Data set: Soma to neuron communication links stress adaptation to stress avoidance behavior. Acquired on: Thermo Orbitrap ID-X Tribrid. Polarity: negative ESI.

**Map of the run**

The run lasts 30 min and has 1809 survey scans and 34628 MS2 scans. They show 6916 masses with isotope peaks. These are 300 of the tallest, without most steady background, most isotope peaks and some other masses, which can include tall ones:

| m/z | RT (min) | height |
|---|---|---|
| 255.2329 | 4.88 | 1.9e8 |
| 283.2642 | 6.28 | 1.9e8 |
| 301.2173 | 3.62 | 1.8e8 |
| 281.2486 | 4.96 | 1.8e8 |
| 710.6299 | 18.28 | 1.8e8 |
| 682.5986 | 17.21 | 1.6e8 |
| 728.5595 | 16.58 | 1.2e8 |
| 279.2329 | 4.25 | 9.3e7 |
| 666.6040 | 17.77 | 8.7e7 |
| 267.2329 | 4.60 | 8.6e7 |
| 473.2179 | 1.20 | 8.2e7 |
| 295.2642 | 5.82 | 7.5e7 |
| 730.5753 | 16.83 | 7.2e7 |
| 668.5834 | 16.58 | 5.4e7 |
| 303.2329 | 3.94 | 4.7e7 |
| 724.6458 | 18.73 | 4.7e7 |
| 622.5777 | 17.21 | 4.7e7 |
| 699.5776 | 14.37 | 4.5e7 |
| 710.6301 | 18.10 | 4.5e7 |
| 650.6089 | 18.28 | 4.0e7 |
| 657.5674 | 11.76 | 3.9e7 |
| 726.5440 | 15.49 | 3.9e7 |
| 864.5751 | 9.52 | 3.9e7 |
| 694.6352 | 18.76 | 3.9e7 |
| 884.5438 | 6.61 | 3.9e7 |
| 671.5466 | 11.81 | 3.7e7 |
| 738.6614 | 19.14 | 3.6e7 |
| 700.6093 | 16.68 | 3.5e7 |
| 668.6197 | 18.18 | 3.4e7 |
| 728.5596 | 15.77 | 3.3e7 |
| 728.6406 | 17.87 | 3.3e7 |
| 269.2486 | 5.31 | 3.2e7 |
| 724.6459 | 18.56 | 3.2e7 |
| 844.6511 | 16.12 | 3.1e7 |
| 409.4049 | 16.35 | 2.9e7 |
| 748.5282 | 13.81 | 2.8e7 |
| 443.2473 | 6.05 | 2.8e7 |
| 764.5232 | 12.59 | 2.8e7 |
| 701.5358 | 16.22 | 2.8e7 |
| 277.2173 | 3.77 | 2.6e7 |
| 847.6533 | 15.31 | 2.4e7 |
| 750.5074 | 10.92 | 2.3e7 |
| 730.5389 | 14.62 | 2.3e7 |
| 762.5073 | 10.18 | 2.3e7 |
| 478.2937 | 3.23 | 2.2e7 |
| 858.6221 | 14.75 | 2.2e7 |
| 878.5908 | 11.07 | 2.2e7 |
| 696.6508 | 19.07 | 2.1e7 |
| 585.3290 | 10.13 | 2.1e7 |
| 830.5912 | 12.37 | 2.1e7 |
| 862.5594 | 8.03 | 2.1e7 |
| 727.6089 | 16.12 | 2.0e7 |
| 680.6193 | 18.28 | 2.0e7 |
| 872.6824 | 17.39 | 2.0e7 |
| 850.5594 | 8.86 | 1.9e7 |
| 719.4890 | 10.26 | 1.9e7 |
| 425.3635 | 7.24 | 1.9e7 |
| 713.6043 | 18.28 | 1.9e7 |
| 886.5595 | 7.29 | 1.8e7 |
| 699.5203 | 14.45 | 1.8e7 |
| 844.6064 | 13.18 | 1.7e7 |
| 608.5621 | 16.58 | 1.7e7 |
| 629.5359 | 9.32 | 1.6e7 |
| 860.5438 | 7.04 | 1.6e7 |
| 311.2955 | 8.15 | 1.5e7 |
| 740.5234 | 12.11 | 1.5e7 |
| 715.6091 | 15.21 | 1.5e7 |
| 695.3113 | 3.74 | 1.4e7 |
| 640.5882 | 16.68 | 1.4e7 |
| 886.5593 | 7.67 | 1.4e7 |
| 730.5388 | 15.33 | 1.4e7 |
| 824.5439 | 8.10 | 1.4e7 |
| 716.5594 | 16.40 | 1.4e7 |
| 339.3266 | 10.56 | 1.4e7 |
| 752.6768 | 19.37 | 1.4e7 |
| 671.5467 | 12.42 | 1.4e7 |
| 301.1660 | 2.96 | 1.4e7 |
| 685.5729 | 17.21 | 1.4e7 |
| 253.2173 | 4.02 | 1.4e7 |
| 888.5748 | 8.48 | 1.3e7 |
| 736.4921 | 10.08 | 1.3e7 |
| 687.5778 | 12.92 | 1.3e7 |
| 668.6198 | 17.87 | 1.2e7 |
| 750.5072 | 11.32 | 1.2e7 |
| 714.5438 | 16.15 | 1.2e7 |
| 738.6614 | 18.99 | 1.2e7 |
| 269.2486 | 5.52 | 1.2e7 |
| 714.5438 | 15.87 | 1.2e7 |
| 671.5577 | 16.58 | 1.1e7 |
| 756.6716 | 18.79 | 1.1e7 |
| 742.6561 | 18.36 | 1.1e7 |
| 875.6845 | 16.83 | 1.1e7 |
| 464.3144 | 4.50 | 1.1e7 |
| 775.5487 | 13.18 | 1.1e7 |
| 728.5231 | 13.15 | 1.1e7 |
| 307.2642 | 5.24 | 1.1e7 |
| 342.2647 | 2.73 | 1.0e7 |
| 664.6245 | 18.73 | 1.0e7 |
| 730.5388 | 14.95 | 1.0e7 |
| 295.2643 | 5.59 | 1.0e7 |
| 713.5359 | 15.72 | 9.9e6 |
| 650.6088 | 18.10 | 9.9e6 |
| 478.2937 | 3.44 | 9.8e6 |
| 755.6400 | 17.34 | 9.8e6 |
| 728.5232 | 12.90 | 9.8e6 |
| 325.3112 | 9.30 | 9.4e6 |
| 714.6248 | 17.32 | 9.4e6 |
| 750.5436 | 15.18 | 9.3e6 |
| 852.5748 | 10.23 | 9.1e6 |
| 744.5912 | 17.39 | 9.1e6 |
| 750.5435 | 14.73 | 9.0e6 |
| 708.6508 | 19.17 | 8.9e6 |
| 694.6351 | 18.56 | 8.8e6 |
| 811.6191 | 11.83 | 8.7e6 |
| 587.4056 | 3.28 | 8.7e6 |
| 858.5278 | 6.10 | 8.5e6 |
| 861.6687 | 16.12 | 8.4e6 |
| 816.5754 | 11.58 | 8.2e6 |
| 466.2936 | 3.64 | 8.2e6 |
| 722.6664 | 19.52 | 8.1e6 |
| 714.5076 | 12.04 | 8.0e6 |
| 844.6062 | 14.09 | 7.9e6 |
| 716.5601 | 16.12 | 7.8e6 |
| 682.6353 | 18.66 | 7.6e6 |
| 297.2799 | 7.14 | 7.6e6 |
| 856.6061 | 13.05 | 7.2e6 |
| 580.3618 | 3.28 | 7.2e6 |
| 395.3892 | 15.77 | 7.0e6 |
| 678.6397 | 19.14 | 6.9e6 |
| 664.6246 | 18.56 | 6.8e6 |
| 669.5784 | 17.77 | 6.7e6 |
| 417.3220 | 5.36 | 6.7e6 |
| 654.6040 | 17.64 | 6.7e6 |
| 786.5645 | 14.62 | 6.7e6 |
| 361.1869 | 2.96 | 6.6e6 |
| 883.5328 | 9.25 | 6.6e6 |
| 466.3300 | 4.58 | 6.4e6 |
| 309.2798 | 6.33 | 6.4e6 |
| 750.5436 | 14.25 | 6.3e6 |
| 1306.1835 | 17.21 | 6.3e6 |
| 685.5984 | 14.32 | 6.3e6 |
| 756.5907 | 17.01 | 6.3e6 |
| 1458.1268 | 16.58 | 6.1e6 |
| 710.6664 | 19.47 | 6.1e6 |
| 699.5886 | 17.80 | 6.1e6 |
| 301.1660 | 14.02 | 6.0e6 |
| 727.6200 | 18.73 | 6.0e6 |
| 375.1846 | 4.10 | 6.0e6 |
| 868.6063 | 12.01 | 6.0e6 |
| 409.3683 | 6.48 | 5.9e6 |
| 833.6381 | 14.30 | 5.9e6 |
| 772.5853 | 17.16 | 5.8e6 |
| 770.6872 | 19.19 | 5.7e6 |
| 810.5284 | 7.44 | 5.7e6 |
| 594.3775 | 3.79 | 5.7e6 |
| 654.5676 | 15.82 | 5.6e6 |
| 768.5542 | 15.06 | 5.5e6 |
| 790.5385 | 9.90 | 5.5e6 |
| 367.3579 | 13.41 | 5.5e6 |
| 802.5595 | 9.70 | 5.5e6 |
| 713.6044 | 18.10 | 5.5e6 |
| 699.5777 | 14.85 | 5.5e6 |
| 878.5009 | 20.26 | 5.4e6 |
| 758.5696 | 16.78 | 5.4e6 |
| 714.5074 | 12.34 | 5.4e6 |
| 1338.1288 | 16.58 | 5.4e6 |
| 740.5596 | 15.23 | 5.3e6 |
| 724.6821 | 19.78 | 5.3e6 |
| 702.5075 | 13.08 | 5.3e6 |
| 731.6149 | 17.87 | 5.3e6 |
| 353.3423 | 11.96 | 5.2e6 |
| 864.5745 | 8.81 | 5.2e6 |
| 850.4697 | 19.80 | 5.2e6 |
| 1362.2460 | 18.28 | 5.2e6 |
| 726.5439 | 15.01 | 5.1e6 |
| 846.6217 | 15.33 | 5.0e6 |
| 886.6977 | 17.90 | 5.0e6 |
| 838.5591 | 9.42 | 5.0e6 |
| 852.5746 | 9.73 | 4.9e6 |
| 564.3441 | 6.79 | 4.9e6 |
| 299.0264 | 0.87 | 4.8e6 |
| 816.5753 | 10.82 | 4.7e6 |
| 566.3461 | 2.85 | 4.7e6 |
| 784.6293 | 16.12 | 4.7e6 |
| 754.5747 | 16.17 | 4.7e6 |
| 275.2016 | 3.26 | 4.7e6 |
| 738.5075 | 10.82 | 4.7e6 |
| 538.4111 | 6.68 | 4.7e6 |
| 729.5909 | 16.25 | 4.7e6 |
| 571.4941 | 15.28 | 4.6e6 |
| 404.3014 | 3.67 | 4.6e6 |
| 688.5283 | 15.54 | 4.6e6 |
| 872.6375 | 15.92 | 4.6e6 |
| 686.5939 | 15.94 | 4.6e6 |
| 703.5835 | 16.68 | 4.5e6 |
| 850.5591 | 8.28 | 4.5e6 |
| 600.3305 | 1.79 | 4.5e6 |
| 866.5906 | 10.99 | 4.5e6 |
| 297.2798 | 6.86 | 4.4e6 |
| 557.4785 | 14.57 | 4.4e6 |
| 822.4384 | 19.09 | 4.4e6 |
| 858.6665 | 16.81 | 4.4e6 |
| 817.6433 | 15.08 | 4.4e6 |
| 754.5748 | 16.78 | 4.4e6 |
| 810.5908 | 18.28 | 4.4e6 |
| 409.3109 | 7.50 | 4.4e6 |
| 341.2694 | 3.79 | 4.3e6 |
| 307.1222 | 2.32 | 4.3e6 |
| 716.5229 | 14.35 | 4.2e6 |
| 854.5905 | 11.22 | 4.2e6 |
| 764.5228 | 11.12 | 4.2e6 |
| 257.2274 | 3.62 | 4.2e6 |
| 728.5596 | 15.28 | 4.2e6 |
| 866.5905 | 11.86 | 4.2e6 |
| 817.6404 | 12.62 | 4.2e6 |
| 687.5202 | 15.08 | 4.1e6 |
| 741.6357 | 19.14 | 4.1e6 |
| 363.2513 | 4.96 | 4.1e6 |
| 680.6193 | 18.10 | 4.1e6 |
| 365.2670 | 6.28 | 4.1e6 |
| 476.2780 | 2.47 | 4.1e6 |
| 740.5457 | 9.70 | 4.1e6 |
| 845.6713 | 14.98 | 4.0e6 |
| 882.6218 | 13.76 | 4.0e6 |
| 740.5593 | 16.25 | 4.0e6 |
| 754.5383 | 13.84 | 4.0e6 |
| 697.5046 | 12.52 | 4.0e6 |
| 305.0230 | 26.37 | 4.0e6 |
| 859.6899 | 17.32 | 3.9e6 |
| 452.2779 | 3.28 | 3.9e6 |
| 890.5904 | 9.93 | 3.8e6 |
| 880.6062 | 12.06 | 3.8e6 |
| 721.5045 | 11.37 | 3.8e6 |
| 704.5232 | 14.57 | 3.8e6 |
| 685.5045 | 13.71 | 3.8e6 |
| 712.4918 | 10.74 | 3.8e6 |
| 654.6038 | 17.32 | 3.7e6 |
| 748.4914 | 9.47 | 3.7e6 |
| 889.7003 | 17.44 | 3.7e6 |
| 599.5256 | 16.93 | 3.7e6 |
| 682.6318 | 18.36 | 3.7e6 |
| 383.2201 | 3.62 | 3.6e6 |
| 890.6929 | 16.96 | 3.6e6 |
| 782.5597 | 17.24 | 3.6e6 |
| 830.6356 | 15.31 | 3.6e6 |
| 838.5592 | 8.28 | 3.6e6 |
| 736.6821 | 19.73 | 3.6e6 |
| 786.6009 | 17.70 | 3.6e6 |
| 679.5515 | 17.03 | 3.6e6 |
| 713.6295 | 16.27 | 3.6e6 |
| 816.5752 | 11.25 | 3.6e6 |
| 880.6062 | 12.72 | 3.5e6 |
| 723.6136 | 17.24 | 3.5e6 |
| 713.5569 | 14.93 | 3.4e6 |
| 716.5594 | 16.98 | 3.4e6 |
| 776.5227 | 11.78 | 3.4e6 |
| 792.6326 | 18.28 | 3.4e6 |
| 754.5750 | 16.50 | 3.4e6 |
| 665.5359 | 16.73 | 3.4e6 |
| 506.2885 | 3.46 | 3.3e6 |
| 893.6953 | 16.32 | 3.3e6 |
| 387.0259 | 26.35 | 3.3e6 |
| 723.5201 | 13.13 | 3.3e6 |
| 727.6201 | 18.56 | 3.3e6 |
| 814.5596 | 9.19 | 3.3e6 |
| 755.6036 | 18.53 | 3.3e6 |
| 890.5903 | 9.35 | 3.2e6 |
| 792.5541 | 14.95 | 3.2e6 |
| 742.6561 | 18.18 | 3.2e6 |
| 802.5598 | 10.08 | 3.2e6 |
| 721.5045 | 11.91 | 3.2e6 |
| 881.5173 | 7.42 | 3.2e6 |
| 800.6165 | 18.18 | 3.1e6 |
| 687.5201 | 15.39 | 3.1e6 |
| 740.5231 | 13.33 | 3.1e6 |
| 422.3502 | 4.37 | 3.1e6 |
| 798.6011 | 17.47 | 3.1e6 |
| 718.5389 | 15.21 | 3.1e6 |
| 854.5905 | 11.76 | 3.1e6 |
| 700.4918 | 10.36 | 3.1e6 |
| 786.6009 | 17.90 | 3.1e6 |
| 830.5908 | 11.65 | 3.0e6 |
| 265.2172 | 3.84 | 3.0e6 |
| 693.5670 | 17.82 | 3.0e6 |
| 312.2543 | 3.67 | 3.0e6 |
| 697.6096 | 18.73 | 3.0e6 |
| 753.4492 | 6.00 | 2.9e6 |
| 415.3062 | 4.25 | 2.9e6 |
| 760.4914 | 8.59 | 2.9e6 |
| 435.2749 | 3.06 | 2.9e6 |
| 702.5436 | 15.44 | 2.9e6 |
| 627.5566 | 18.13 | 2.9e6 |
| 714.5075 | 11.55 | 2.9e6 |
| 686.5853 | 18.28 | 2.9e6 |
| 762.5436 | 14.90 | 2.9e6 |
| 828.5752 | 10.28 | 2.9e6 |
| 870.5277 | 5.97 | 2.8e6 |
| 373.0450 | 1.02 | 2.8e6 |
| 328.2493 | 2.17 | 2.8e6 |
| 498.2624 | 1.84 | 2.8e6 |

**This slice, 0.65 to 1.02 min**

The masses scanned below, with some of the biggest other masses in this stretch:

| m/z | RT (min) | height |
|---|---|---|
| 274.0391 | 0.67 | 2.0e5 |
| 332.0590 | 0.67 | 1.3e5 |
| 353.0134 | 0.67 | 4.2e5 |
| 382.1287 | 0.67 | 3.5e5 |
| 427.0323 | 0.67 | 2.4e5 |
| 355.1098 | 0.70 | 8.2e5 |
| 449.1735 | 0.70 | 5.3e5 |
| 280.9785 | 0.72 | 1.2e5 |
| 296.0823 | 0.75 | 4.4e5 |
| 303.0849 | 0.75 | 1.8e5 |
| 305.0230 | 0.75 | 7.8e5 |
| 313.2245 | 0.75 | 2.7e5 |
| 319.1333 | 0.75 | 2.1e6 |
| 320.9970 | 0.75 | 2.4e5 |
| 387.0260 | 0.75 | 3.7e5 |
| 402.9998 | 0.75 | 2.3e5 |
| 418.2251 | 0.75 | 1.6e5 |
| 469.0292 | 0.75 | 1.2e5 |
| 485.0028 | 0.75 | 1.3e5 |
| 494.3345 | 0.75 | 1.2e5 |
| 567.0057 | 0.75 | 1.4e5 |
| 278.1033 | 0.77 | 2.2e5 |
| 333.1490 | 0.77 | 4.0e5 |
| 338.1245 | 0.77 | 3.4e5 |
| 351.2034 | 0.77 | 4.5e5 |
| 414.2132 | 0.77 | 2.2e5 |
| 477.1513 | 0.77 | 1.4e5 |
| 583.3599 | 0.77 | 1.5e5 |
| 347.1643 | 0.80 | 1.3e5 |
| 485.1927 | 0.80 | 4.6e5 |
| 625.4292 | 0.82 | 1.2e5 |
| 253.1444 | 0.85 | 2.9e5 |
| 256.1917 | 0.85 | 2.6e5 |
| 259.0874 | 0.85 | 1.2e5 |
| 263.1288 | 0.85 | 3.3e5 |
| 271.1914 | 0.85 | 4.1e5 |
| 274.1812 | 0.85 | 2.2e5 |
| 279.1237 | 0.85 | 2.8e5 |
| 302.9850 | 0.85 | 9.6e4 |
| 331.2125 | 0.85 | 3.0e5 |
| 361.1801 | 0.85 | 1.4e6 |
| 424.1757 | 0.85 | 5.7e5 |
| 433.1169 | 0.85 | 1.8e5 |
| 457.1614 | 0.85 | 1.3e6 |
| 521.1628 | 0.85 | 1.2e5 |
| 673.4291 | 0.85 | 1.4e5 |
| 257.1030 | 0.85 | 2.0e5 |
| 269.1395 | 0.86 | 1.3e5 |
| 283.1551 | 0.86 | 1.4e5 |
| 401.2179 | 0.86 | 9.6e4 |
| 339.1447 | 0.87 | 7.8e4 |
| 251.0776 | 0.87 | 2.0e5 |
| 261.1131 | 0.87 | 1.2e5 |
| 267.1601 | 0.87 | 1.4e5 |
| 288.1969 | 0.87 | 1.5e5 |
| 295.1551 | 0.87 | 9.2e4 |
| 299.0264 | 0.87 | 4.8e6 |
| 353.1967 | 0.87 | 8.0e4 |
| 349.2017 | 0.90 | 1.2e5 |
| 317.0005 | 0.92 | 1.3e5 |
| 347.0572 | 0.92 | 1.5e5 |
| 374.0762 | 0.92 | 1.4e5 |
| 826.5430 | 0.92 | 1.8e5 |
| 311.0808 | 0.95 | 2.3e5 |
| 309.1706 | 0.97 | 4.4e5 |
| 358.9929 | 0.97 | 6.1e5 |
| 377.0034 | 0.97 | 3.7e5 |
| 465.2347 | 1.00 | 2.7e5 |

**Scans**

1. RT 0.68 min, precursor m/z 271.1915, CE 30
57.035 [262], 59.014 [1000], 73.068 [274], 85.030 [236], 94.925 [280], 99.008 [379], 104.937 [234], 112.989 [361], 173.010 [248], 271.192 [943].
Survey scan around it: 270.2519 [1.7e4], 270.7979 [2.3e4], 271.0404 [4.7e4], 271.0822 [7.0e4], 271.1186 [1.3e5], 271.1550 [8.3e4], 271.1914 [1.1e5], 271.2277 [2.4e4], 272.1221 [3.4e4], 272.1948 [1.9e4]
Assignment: Best ion formula, uncertain: C15H27O4-. The spectrum may be mixed.
Peak formulas, by exact mass:
57.035 C3H5O-
59.014 C2H3O2-
85.030 C4H5O2- loss of C11H22O2
99.008 C4H3O3- loss of C11H24O
271.192 C15H27O4- (precursor)

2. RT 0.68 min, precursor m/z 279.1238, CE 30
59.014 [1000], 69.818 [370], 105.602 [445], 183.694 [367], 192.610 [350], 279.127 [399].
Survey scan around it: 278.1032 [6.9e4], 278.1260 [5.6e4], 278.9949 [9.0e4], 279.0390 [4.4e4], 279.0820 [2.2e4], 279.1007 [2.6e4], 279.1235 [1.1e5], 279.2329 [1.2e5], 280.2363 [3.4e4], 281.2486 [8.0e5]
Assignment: The ion is C15H19O5-. A better scan would help confirm this. The spectrum may be mixed.

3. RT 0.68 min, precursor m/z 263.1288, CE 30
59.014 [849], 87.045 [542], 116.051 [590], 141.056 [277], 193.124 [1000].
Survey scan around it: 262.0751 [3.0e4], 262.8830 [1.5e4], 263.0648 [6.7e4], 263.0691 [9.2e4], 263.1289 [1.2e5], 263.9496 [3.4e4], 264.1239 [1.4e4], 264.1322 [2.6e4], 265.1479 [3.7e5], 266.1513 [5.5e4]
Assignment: The ion is C15H19O4-. A better scan would help confirm this. The spectrum may be mixed.
Peak formulas, by exact mass:
59.014 C2H3O2-
87.045 C4H7O2- loss of C11H12O2
141.056 C7H9O3- loss of C8H10O
193.124 C12H17O2- loss of C3H2O2

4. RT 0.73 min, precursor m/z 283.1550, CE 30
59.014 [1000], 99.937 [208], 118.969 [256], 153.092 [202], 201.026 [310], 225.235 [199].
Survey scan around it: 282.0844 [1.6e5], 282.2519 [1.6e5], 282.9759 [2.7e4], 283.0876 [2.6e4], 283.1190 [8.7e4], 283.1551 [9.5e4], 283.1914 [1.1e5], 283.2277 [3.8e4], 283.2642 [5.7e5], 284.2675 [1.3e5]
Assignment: Ion C15H23O5-, likely [M-H]- of C15H24O5; structure open. A better scan would help confirm this. The spectrum may be mixed.
Peak formulas, by exact mass:
59.014 C2H3O2-
153.092 C9H13O2- loss of C6H10O3

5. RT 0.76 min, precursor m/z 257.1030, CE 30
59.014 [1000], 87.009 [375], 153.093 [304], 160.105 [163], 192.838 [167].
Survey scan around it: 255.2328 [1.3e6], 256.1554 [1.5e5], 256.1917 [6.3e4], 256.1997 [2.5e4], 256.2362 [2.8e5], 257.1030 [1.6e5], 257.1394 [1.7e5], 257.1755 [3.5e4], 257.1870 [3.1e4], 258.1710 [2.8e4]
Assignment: Ion C12H17O6-, likely [M-H]- of C12H18O6; structure open. The spectrum may be mixed.
Peak formulas, by exact mass:
59.014 C2H3O2- loss of C10H14O4
87.009 C3H3O3- loss of C9H14O3
153.093 C9H13O2- loss of C3H4O4

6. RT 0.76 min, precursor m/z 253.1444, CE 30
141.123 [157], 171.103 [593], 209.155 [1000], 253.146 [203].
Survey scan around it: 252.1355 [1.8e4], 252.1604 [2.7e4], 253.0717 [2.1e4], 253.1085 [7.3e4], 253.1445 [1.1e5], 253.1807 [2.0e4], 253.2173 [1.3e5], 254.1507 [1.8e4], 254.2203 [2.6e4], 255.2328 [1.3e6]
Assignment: Ion C14H21O4-, likely [M-H]- of C14H22O4; structure open. The spectrum may be mixed.
Peak formulas, by exact mass:
171.103 C9H15O3- loss of C5H6O
209.155 C13H21O2- loss of CO2
253.146 C14H21O4- (precursor)
Structure candidates for C14H22O4 [M-H]-, most likely first:
C=C1C(=O)OC(CCCCCCCC)C1C(=O)O, p=0.26
4-methyl-2-octyl-5-oxo-2H-furan-3-carboxylic acid, CCCCCCCCC1OC(=O)C(C)=C1C(=O)O, p=0.06
C=C1C(=O)OC(CCCCCCC)C1(C)C(=O)O, p=0.03
none of these, p=0.65

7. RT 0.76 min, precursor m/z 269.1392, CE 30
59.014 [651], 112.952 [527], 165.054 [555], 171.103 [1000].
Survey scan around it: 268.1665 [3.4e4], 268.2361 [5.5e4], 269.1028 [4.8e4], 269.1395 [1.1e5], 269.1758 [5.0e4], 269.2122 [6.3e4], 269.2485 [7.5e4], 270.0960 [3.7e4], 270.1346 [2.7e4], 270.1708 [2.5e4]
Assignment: The ion is C14H21O5-.
Peak formulas, by exact mass:
59.014 C2H3O2-
171.103 C9H15O3- loss of C5H6O2

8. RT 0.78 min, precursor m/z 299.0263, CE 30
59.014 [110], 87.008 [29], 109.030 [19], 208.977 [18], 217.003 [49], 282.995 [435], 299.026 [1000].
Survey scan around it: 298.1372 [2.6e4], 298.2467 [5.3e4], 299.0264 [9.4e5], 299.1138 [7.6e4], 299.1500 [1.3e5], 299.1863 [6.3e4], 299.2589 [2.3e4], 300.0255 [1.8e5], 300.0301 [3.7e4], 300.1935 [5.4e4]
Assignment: Candidate ion formulas, none certain: C9H15O7S2-, score 0.45. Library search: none.

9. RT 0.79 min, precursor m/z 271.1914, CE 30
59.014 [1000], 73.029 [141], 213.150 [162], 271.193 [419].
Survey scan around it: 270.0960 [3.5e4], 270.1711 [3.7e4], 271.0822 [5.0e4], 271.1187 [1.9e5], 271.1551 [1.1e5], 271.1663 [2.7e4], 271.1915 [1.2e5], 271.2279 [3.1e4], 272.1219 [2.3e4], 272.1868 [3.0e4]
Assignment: The ion is C15H27O4-.
Peak formulas, by exact mass:
59.014 C2H3O2-
73.029 C3H5O2- loss of C12H22O2
213.150 C12H21O3- loss of C3H6O
271.193 C15H27O4- (precursor)

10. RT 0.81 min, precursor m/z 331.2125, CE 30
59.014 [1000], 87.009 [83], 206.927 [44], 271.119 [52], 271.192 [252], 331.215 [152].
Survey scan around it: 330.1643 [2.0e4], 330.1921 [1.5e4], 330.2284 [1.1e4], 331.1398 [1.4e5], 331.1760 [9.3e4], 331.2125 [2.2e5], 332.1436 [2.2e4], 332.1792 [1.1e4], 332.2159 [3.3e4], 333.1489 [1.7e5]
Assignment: The ion is C17H31O6-.
Peak formulas, by exact mass:
59.014 C2H3O2-
87.009 C3H3O3-
271.192 C15H27O4- loss of C2H4O2
331.215 C17H31O6- (precursor)

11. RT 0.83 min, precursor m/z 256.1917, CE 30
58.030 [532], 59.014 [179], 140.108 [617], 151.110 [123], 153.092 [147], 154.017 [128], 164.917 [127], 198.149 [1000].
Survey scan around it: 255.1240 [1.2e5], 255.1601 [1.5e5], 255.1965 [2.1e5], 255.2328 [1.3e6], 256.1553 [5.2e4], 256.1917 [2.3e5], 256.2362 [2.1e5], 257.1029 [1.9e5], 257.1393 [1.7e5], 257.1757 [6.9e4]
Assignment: The ion is C14H26NO3-.
Peak formulas, by exact mass:
58.030 C2H4NO- loss of C12H22O2
59.014 C2H3O2- loss of C12H23NO
140.108 C8H14NO- loss of C6H12O2
153.092 C9H13O2- loss of C5H13NO
198.149 C11H20NO2- loss of C3H6O

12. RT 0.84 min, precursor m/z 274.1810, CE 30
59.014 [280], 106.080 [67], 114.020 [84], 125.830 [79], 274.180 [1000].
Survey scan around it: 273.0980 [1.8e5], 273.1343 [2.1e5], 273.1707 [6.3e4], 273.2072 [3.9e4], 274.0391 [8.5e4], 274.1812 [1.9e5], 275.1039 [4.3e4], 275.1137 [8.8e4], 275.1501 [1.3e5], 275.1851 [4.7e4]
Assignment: Ion C17H24NO2-, likely [M-H]- of C17H25NO2; structure open.
Peak formulas, by exact mass:
59.014 C2H3O2-
274.180 C17H24NO2- (precursor)

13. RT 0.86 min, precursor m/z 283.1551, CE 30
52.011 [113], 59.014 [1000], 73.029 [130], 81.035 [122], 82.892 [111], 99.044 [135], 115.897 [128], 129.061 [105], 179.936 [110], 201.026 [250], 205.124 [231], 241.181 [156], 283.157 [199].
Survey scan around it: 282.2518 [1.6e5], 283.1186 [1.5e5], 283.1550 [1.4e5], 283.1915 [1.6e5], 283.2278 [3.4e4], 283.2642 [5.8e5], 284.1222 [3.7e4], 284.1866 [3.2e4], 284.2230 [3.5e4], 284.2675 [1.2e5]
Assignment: The ion is C15H23O5-.
Peak formulas, by exact mass:
59.014 C2H3O2-
73.029 C3H5O2-
81.035 C5H5O-
205.124 C13H17O2- loss of C2H6O3
283.157 C15H23O5- (precursor)

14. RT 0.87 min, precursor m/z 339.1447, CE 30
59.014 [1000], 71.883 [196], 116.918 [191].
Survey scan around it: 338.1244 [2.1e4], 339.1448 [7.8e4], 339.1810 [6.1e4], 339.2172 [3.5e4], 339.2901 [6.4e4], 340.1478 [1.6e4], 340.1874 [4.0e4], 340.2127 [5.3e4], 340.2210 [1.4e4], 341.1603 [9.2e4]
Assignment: Best ion formula, uncertain: C17H23O7-. The spectrum may be mixed.
Peak formulas, by exact mass:
59.014 C2H3O2-

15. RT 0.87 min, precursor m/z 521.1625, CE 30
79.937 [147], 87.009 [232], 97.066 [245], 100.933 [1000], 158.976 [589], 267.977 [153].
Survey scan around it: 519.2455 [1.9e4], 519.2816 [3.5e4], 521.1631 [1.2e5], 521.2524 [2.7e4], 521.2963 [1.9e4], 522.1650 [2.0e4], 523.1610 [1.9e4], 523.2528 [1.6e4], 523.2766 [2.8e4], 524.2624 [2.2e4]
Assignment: No formula scored well. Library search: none.

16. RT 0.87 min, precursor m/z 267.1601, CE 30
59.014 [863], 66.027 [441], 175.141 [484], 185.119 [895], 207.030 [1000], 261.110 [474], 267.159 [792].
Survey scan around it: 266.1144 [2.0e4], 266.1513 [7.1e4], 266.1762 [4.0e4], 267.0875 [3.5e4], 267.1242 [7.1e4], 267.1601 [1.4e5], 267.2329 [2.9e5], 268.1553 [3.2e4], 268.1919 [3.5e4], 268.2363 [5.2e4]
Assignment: Best ion formula, uncertain: C15H23O4-. A better scan would help confirm this. The spectrum may be mixed.

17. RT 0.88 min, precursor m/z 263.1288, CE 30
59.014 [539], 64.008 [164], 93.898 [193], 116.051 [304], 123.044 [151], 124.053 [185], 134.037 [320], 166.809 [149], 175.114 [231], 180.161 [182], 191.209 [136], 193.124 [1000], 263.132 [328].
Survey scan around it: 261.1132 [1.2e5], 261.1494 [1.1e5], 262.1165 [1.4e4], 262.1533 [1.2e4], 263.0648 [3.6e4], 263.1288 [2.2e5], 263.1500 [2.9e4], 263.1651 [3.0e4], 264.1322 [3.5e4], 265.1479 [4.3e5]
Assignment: The ion is C15H19O4-.
Peak formulas, by exact mass:
59.014 C2H3O2-
124.053 C7H8O2-•
134.037 C8H6O2-•
175.114 C12H15O- loss of C3H4O3
193.124 C12H17O2- loss of C3H2O2

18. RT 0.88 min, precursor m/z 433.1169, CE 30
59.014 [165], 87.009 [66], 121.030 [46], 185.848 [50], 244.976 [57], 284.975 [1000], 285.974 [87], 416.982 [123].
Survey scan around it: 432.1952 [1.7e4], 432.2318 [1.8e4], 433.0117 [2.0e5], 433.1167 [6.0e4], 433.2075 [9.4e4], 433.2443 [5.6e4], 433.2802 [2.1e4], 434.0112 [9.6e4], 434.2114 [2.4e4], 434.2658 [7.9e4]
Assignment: No formula scored well. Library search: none. The spectrum may be mixed.

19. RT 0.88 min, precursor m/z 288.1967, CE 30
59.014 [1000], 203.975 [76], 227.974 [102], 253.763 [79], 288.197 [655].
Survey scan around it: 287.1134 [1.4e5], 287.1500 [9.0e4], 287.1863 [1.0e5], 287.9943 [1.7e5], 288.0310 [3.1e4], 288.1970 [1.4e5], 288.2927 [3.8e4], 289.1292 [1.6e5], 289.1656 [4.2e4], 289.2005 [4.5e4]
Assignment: [M-H]- of C18H27NO2; best candidate, uncertain: Caramiphen, CCN(CC)CCOC(=O)C1(c2ccccc2)CCCC1. The spectrum may be mixed.
Peak formulas, by exact mass:
59.014 C2H3O2-
288.197 C18H26NO2- (precursor)
Structure candidates for C18H27NO2 [M-H]-, most likely first:
Caramiphen, CCN(CC)CCOC(=O)C1(c2ccccc2)CCCC1, p=0.60
none of these, p=0.40

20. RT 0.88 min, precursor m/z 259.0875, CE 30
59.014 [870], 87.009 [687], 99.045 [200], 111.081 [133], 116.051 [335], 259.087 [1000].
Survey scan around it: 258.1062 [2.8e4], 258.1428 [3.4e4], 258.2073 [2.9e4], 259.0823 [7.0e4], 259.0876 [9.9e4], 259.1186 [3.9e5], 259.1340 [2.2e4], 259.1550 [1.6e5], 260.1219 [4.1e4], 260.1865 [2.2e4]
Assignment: Candidate ion formulas, none certain: C9H15N4O3S-, score 0.10. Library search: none. The spectrum may be mixed.

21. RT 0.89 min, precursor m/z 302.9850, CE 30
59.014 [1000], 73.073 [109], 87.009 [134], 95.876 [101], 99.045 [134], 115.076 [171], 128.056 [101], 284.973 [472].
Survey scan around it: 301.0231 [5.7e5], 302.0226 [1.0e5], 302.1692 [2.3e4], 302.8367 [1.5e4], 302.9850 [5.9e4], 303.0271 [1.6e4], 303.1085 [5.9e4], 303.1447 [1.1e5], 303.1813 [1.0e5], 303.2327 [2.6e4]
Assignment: No formula scored well. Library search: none. The spectrum may be mixed.

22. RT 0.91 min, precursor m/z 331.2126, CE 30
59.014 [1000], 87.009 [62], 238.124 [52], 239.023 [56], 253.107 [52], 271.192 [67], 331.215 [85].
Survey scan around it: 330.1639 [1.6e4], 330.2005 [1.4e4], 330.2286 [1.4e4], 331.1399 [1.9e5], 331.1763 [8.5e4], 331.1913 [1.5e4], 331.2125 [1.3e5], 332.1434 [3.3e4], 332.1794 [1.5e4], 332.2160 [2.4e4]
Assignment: The ion is C17H31O6-.
Peak formulas, by exact mass:
59.014 C2H3O2-
87.009 C3H3O3-
271.192 C15H27O4- loss of C2H4O2
331.215 C17H31O6- (precursor)

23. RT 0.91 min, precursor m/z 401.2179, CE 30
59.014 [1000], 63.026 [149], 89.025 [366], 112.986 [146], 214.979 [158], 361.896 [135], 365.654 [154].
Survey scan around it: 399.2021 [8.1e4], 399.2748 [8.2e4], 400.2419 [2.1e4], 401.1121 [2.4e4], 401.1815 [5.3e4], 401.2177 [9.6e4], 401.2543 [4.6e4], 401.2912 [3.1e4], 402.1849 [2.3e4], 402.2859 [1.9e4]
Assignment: The ion is C20H33O8-.
Peak formulas, by exact mass:
59.014 C2H3O2-
89.025 C3H5O3-

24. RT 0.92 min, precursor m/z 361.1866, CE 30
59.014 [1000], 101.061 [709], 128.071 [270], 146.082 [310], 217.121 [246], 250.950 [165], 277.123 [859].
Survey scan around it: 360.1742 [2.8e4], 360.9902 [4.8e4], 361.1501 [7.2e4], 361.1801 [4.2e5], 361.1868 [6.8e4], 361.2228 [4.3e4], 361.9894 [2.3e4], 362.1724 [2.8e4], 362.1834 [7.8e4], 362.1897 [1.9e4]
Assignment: Best ion formula, uncertain: C17H29O8-. A better scan would help confirm this. The spectrum may be mixed.

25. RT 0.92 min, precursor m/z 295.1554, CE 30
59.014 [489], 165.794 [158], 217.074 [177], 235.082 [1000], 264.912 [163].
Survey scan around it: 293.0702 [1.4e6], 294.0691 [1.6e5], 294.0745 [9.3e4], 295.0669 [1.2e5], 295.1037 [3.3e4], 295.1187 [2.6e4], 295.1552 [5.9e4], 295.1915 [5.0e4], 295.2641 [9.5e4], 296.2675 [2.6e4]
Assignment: The ion is C16H23O5-. A better scan would help confirm this. The spectrum may be mixed.

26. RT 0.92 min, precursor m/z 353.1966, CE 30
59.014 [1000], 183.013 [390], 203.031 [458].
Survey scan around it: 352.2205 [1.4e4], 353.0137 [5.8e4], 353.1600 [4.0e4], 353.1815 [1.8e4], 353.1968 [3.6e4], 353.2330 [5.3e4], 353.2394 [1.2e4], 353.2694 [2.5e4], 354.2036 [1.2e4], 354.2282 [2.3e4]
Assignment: Best ion formula, uncertain: C19H29O6-. The spectrum may be mixed.
Peak formulas, by exact mass:
59.014 C2H3O2-

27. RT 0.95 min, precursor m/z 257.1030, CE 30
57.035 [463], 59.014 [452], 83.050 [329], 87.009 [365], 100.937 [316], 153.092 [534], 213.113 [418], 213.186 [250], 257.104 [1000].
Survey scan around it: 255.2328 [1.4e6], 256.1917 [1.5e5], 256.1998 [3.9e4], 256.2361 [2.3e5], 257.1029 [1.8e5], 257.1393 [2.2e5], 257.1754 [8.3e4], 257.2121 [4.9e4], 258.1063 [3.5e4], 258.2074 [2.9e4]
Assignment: The ion is C12H17O6-.
Peak formulas, by exact mass:
57.035 C3H5O-
59.014 C2H3O2- loss of C10H14O4
83.050 C5H7O- loss of C7H10O5
87.009 C3H3O3- loss of C9H14O3
153.092 C9H13O2- loss of C3H4O4
213.113 C11H17O4- loss of CO2
257.104 C12H17O6- (precursor)

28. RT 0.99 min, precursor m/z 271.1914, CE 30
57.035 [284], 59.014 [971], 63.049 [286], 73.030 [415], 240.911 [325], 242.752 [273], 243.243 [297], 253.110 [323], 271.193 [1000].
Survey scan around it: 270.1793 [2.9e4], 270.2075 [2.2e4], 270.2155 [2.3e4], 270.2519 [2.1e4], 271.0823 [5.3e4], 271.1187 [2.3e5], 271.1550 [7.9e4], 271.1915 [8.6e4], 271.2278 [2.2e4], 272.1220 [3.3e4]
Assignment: Best ion formula, uncertain: C15H27O4-. The spectrum may be mixed.
Peak formulas, by exact mass:
57.035 C3H5O-
59.014 C2H3O2-
73.030 C3H5O2- loss of C12H22O2
271.193 C15H27O4- (precursor)

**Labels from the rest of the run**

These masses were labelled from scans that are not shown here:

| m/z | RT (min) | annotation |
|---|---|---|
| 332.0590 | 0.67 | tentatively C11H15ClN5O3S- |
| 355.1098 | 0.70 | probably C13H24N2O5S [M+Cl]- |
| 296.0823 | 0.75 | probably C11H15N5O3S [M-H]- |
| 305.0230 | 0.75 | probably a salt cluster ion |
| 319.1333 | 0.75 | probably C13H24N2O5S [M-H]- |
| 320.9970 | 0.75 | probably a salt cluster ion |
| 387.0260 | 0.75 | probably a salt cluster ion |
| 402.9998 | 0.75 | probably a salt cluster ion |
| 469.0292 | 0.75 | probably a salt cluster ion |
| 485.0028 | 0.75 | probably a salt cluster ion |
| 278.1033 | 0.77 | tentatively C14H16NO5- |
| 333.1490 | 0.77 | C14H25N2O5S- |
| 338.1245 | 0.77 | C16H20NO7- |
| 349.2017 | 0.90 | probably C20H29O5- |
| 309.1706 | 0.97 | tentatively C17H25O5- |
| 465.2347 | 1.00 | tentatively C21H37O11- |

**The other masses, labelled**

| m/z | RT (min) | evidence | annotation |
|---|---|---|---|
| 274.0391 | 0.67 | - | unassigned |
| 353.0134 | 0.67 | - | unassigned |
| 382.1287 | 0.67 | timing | probably [M+NO3]- of the molecule that gives 355.1098 (C13H24N2O5S) |
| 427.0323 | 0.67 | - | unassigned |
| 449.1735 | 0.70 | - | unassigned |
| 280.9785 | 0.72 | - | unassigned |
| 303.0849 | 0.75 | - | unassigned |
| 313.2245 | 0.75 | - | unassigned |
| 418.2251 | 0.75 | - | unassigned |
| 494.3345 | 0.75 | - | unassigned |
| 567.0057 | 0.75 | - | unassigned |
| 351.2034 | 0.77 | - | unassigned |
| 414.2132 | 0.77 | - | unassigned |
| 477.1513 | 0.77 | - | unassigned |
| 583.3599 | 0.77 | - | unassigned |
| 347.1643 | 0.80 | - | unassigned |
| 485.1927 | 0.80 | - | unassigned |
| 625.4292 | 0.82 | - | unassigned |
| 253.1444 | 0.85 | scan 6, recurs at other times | probably C14H22O4 [M-H]- (the spectrum may be mixed) (perhaps background, or a peak's tail) |
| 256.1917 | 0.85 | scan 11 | C14H26NO3- |
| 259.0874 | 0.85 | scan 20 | unassigned |
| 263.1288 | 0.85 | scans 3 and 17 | probably C15H19O4- (the spectrum may be mixed) |
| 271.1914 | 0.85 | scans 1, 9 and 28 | tentatively C15H27O4- (the spectrum may be mixed) |
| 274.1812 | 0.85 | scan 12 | probably C17H25NO2 [M-H]- |
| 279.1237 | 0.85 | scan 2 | probably C15H19O5- (the spectrum may be mixed) |
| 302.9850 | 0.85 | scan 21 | unassigned |
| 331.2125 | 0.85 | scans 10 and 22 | C17H31O6- |
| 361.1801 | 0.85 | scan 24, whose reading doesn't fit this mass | unassigned |
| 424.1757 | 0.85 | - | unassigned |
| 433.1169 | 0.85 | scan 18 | unassigned |
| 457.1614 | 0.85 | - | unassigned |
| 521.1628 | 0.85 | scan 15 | unassigned |
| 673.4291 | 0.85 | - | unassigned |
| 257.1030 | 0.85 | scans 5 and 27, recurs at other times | probably C12H18O6 [M-H]- (the spectrum may be mixed) (perhaps background, or a peak's tail) |
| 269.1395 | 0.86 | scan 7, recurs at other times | C14H21O5- (perhaps background, or a peak's tail) |
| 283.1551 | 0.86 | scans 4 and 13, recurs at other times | probably C15H24O5 [M-H]- (the spectrum may be mixed) (perhaps background, or a peak's tail) |
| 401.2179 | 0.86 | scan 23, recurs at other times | C20H33O8- (perhaps background, or a peak's tail) |
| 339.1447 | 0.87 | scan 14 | tentatively C17H23O7- (the spectrum may be mixed) |
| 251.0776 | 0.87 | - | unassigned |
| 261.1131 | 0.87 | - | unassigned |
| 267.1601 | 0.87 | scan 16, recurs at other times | tentatively C15H23O4- (the spectrum may be mixed) (perhaps background, or a peak's tail) |
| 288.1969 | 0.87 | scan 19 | tentatively Caramiphen, C18H27NO2 [M-H]- (the spectrum may be mixed) |
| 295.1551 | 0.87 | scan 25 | probably C16H23O5- (the spectrum may be mixed) |
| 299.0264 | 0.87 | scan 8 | unassigned |
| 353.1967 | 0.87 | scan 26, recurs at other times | tentatively C19H29O6- (the spectrum may be mixed) (perhaps background, or a peak's tail) |
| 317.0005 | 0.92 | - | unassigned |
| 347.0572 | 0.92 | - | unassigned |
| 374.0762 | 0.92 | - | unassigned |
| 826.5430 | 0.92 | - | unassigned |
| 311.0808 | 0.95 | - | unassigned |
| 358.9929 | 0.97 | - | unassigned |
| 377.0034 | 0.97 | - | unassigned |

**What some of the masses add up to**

- At 0.70 min, 2 masses probably come from one molecule, C13H24N2O5S: 355.1098 [M+Cl]- and 382.1287 [M+NO3]-.